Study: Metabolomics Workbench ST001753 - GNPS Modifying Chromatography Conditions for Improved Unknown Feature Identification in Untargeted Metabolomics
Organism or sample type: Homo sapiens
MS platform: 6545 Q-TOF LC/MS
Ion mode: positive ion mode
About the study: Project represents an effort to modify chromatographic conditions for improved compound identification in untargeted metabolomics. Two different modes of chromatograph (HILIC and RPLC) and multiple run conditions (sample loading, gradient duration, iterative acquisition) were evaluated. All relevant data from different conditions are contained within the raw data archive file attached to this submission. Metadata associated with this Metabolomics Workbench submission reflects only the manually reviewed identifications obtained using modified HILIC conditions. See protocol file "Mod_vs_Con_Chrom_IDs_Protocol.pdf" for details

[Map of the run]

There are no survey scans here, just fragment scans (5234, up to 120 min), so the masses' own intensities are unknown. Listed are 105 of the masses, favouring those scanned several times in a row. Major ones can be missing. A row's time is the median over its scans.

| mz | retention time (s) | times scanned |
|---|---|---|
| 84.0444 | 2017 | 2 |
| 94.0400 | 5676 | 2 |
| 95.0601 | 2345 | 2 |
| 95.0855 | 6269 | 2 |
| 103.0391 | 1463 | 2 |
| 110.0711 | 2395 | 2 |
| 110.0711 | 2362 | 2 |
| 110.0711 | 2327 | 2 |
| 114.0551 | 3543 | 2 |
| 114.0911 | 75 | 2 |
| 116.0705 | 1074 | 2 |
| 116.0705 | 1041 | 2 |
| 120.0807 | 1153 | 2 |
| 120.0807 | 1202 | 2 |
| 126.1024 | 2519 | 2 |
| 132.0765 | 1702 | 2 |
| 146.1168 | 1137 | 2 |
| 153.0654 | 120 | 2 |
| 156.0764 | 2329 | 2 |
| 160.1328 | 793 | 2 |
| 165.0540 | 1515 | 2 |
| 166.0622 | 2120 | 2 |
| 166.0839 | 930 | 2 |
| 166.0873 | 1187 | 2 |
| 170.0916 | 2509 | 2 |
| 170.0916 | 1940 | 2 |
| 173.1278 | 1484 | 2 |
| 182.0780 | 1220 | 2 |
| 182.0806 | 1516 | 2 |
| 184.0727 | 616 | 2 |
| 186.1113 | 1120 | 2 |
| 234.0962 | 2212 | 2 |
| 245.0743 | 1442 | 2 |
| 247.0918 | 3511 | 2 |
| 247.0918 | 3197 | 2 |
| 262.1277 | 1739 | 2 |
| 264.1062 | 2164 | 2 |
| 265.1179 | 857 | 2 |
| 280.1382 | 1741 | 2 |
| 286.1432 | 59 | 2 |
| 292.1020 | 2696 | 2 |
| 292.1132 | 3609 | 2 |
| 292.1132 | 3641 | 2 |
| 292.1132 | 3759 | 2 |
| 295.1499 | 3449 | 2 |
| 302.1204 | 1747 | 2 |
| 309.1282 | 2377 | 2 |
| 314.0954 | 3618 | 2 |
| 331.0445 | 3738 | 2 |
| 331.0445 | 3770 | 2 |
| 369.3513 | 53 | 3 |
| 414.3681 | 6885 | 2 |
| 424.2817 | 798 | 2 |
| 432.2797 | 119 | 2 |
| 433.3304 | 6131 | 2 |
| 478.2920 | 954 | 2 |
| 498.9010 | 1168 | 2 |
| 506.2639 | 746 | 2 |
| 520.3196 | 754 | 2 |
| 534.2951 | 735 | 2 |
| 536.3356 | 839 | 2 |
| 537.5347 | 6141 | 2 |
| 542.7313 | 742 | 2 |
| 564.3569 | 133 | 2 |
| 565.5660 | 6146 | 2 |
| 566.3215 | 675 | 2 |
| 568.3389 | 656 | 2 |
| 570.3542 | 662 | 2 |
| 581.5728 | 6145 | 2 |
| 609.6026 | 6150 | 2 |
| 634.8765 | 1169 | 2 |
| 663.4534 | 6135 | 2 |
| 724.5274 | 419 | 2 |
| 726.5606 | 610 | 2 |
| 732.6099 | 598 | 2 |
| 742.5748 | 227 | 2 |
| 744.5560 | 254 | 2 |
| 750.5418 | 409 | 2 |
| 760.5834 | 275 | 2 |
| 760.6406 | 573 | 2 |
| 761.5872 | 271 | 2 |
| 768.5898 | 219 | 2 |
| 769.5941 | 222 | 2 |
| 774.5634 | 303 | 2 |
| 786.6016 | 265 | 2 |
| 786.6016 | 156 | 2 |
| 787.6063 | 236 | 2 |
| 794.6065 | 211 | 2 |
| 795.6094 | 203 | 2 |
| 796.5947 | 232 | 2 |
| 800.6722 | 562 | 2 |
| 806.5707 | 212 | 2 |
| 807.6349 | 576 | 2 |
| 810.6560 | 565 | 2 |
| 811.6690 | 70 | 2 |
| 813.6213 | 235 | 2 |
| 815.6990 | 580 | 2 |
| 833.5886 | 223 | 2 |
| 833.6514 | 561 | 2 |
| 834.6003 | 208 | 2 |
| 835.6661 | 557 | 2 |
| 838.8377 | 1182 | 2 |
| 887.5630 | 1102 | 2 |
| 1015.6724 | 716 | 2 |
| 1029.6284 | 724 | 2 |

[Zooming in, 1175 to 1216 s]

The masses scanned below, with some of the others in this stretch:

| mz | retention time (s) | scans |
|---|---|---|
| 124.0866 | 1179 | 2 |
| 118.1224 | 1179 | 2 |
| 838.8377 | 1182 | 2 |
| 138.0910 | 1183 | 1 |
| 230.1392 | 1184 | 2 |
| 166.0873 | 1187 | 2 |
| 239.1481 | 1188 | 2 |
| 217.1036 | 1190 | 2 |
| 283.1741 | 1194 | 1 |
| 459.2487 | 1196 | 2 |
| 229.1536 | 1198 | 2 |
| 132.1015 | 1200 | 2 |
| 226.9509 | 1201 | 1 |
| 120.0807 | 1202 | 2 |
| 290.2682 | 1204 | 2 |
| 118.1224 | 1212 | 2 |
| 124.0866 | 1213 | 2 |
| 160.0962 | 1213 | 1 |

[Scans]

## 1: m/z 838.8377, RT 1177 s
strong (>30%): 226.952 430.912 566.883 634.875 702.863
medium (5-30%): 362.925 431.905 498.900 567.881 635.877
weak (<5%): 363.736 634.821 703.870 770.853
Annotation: Reads as salt cluster ion. Confidence 0.92.

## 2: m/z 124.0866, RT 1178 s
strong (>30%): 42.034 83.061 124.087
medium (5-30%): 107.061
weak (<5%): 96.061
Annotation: Ion formula C6H10N3+; adduct and structure open. Confidence 1.00.
Peak assignments: 124.087 = C6H10N3+ (precursor); 107.061 = C6H7N2+; 83.061 = C4H7N2+; 42.034 = C2H4N+

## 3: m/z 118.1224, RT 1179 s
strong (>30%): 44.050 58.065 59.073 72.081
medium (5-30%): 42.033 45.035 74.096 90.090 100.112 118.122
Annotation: Likely N,N-Diethylethanolamine, CCN(CC)CCO (C6H15NO, [M+H]+). Confidence 0.80. Likely class: Organonitrogen compounds.
Peak assignments: 118.122 = C6H16NO+ (precursor); 100.112 = C6H14N+; 74.096 = C4H12N+; 72.081 = C4H10N+; 58.065 = C3H8N+; 44.050 = C2H6N+; 42.033 = C2H4N+
Chance of each structure for C6H15NO [M+H]+: N,N-Diethylethanolamine, CCN(CC)CCO 0.80; something else 0.20

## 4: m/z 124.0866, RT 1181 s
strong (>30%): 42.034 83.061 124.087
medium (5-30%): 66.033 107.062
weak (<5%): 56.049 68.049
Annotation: Ion formula C6H10N3+; adduct and structure open. May be an in-source fragment. Confidence 0.98.
Peak assignments: 124.087 = C6H10N3+ (precursor); 83.061 = C4H7N2+; 66.033 = C4H4N+; 56.049 = C3H6N+; 42.034 = C2H4N+

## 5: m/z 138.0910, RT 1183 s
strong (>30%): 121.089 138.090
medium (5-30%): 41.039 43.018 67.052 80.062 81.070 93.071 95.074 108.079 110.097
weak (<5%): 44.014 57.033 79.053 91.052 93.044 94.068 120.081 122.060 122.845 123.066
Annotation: Ion C8H12NO+, likely [M+H]+ of C8H11NO; structure open. Confidence 0.96.
Peak assignments: 138.090 = C8H12NO+ (precursor); 121.089 = C8H11N+•; 120.081 = C8H10N+; 110.097 = C7H12N+; 93.071 = C7H9+; 81.070 = C6H9+; 57.033 = C3H5O+; 43.018 = C2H3O+; 41.039 = C3H5+
Chance of each structure for C8H11NO [M+H]+: CC1=CCC(C=NO)=CC1 0.12; 5-methyl-4-propan-2-ylidene-2H-pyrrol-3-one, CC1=NCC(=O)C1=C(C)C 0.06; 5-oxa-1-azatricyclo[5.2.1.04,10]dec-7-ene, C1=C2COC3CCN(C1)C23 0.05; something else 0.77

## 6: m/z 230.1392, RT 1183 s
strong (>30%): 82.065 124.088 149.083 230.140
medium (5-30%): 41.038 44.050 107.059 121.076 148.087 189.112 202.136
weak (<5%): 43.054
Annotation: Ion formula C12H16N5+; adduct and structure open. Confidence 0.94. Likely class: Diazines.
Peak assignments: 230.140 = C12H16N5+ (precursor); 189.112 = C10H13N4+; 149.083 = C7H9N4+; 148.087 = C8H10N3+; 121.076 = C7H9N2+; 107.059 = C6H7N2+; 82.065 = C5H8N+; 43.054 = C3H7+; 41.038 = C3H5+

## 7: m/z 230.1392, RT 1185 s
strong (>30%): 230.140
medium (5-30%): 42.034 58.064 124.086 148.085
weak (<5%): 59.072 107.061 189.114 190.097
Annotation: Ion formula C12H16N5+; adduct and structure open. Confidence 0.94. Likely class: Diazines.
Peak assignments: 230.140 = C12H16N5+ (precursor); 124.086 = C6H10N3+; 107.061 = C6H7N2+; 58.064 = C3H8N+; 42.034 = C2H4N+

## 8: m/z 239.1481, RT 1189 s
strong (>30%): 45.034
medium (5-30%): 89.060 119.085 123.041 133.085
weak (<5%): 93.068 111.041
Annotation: [M+H]+ of C10H22O6; probably pentaethylene glycol, OCCOCCOCCOCCOCCO or a near isomer. Confidence 0.79. Likely class: Organooxygen compounds.
Peak assignments: 133.085 = C6H13O3+; 119.085 = C9H11+; 89.060 = C4H9O2+; 45.034 = C2H5O+
Chance of each structure for C10H22O6 [M+H]+: pentaethylene glycol, OCCOCCOCCOCCOCCO 0.38; something else 0.62

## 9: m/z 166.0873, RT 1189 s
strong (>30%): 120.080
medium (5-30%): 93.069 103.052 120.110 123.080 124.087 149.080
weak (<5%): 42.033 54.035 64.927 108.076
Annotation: Best structure, with high confidence: Phenylalanine, NC(Cc1ccccc1)C(=O)O (C9H11NO2, [M+H]+). Confidence 0.90. Likely class: Carboxylic acids and derivatives.
Peak assignments: 123.080 = C8H11O+; 120.080 = C8H10N+ phenylalanine immonium; 93.069 = C7H9+ (piece *Cc1ccccc1); 42.033 = C2H4N+
Chance of each structure for C9H11NO2 [M+H]+: Phenylalanine, NC(Cc1ccccc1)C(=O)O 0.90; something else 0.10

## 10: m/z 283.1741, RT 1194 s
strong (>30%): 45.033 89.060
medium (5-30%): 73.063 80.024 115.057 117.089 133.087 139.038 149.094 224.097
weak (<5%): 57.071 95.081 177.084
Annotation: Likely Hexaethylene glycol, OCCOCCOCCOCCOCCOCCO (C12H26O7, [M+H]+). Confidence 0.71. Likely class: Organooxygen compounds. A better scan would help confirm this.
Peak assignments: 139.038 = C7H7O3+; 89.060 = C4H9O2+ (piece *CCOCCO); 45.033 = C2H5O+
Chance of each structure for C12H26O7 [M+H]+: Hexaethylene glycol, OCCOCCOCCOCCOCCOCCO 0.71; something else 0.29

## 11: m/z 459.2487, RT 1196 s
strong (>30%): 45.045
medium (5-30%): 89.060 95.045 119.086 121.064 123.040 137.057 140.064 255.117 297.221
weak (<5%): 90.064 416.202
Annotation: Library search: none. No formula scored well. By mass alone: 119.086 C9H11+, 89.060 C4H9O2+.

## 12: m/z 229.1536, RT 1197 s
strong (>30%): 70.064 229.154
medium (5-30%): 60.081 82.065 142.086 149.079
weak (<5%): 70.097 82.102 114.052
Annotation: Ion formula C11H21N2O3+; adduct and structure open. Confidence 0.99.
Peak assignments: 229.154 = C11H21N2O3+ (precursor); 142.086 = C7H12NO2+; 82.065 = C5H8N+; 70.064 = C4H8N+; 60.081 = C3H10N+

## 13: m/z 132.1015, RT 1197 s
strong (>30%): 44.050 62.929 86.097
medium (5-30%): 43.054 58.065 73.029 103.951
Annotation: Ion formula C6H14NO2+; adduct and structure open. A better scan would help confirm this.

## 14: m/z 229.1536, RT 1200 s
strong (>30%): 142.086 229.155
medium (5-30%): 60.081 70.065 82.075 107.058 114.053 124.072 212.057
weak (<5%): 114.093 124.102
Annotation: [M]+ of C11H21N2O3; best candidate, uncertain: Tmap, CC(C(=O)N1CCCC1C(=O)[O-])[N+](C)(C)C. Confidence 0.67. Likely class: Carboxylic acids and derivatives.
Peak assignments: 229.155 = C11H21N2O3+ (precursor); 142.086 = C7H12NO2+; 70.065 = C4H8N+; 60.081 = C3H10N+
Chance of each structure for C11H20N2O3 [M]+: Tmap, CC(C(=O)N1CCCC1C(=O)[O-])[N+](C)(C)C 0.67; something else 0.33

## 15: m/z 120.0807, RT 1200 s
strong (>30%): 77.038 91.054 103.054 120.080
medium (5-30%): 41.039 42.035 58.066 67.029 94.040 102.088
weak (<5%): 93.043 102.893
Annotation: Ion formula C8H10N+; adduct and structure open. Confidence 1.00.
Peak assignments: 120.080 = C8H10N+ (precursor); 103.054 = C8H7+; 91.054 = C7H7+; 77.038 = C6H5+; 41.039 = C3H5+

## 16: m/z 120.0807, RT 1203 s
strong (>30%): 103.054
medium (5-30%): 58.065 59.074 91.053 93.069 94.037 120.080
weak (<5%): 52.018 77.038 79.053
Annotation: Ion formula C8H10N+; adduct and structure open. Confidence 1.00.
Peak assignments: 120.080 = C8H10N+ (precursor); 103.054 = C8H7+; 93.069 = C7H9+; 77.038 = C6H5+; 52.018 = C3H2N+

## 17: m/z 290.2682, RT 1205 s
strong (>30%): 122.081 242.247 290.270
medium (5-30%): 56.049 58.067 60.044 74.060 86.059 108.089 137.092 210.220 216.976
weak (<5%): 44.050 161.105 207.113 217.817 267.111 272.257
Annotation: Ion formula C16H36NO3+; adduct and structure open. Confidence 0.96.
Peak assignments: 290.270 = C16H36NO3+ (precursor); 272.257 = C16H34NO2+; 242.247 = C15H32NO+; 210.220 = C14H28N+; 122.081 = C4H12NO3+; 86.059 = C4H8NO+; 74.060 = C3H8NO+; 60.044 = C2H6NO+; 56.049 = C3H6N+; 44.050 = C2H6N+

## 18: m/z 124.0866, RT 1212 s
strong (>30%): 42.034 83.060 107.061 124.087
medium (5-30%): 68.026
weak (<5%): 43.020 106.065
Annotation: Ion formula C6H10N3+; adduct and structure open. Confidence 1.00.
Peak assignments: 124.087 = C6H10N3+ (precursor); 107.061 = C6H7N2+; 83.060 = C4H7N2+; 42.034 = C2H4N+

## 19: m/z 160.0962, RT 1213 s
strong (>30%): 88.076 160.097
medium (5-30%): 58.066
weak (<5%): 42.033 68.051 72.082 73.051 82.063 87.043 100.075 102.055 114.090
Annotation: Likely Betonicine, C[N+]1(C)CC(O)CC1C(=O)[O-] (C7H13NO3, [M+H]+). Confidence 0.84.
Peak assignments: 160.097 = C7H14NO3+ (precursor); 100.075 = C5H10NO+; 88.076 = C4H10NO+; 87.043 = C4H7O2+; 72.082 = C4H10N+; 58.066 = C3H8N+ dimethyliminium
Chance of each structure: Betonicine, C[N+]1(C)CC(O)CC1C(=O)[O-] as [M+H]+ 0.84; 4-methyl-1,4-oxazepane-6-carboxylic acid, CN1CCOCC(C(=O)O)C1 as [M+H]+ 0.05; 4-hydroxy-1,1-dimethyl-3-pyrrolidin-1-iumcarboxylic acid, C[N+]1(C)CC(O)C(C(=O)O)C1 as [M]+ 0.04; something else 0.07

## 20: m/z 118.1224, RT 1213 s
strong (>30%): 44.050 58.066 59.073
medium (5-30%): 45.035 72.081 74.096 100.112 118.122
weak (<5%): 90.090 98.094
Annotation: Likely N,N-Diethylethanolamine, CCN(CC)CCO (C6H15NO, [M+H]+). Confidence 0.80. Likely class: Organonitrogen compounds.
Peak assignments: 118.122 = C6H16NO+ (precursor); 100.112 = C6H14N+; 74.096 = C4H12N+; 72.081 = C4H10N+; 58.066 = C3H8N+; 44.050 = C2H6N+
Chance of each structure for C6H15NO [M+H]+: N,N-Diethylethanolamine, CCN(CC)CCO 0.80; something else 0.20

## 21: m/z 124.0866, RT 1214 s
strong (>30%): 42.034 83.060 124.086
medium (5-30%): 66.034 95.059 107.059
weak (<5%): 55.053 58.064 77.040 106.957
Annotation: Ion formula C6H10N3+; adduct and structure open. Confidence 1.00.
Peak assignments: 124.086 = C6H10N3+ (precursor); 107.059 = C6H7N2+; 95.059 = C5H7N2+; 83.060 = C4H7N2+; 66.034 = C4H4N+; 42.034 = C2H4N+

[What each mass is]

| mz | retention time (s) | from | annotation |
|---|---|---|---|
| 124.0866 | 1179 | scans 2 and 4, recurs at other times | C6H10N3+ (perhaps background, or a peak's tail) |
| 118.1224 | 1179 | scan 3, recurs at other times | likely N,N-Diethylethanolamine, C6H15NO [M+H]+, usually a lab contaminant (perhaps background, or a peak's tail) |
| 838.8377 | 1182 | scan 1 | probably a salt cluster ion |
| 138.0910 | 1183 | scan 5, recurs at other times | probably C8H11NO [M+H]+ (perhaps background, or a peak's tail) |
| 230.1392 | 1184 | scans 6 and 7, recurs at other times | C12H16N5+ (perhaps background, or a peak's tail) |
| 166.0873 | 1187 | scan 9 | Phenylalanine, C9H11NO2 [M+H]+ |
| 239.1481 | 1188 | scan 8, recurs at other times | likely pentaethylene glycol or an isomer, C10H22O6 [M+H]+, usually a lab contaminant (perhaps background, or a peak's tail) |
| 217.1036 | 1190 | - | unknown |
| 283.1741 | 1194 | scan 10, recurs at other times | likely Hexaethylene glycol, C12H26O7 [M+H]+, usually a lab contaminant (perhaps background, or a peak's tail) |
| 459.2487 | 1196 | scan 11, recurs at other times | unknown (perhaps background, or a peak's tail) |
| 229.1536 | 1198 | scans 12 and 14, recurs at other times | tentatively Tmap, C11H21N2O3 [M]+ (perhaps background, or a peak's tail) |
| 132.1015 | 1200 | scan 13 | probably C6H14NO2+ |
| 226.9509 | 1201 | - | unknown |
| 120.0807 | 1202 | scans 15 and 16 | C8H10N+ |
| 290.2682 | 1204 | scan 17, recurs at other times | C16H36NO3+ (perhaps background, or a peak's tail) |
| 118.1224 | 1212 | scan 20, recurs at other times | likely N,N-Diethylethanolamine, C6H15NO [M+H]+, usually a lab contaminant (perhaps background, or a peak's tail) |
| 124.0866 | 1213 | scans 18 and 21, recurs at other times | C6H10N3+ (perhaps background, or a peak's tail) |
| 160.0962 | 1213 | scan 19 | likely Betonicine, C7H13NO3 [M+H]+ |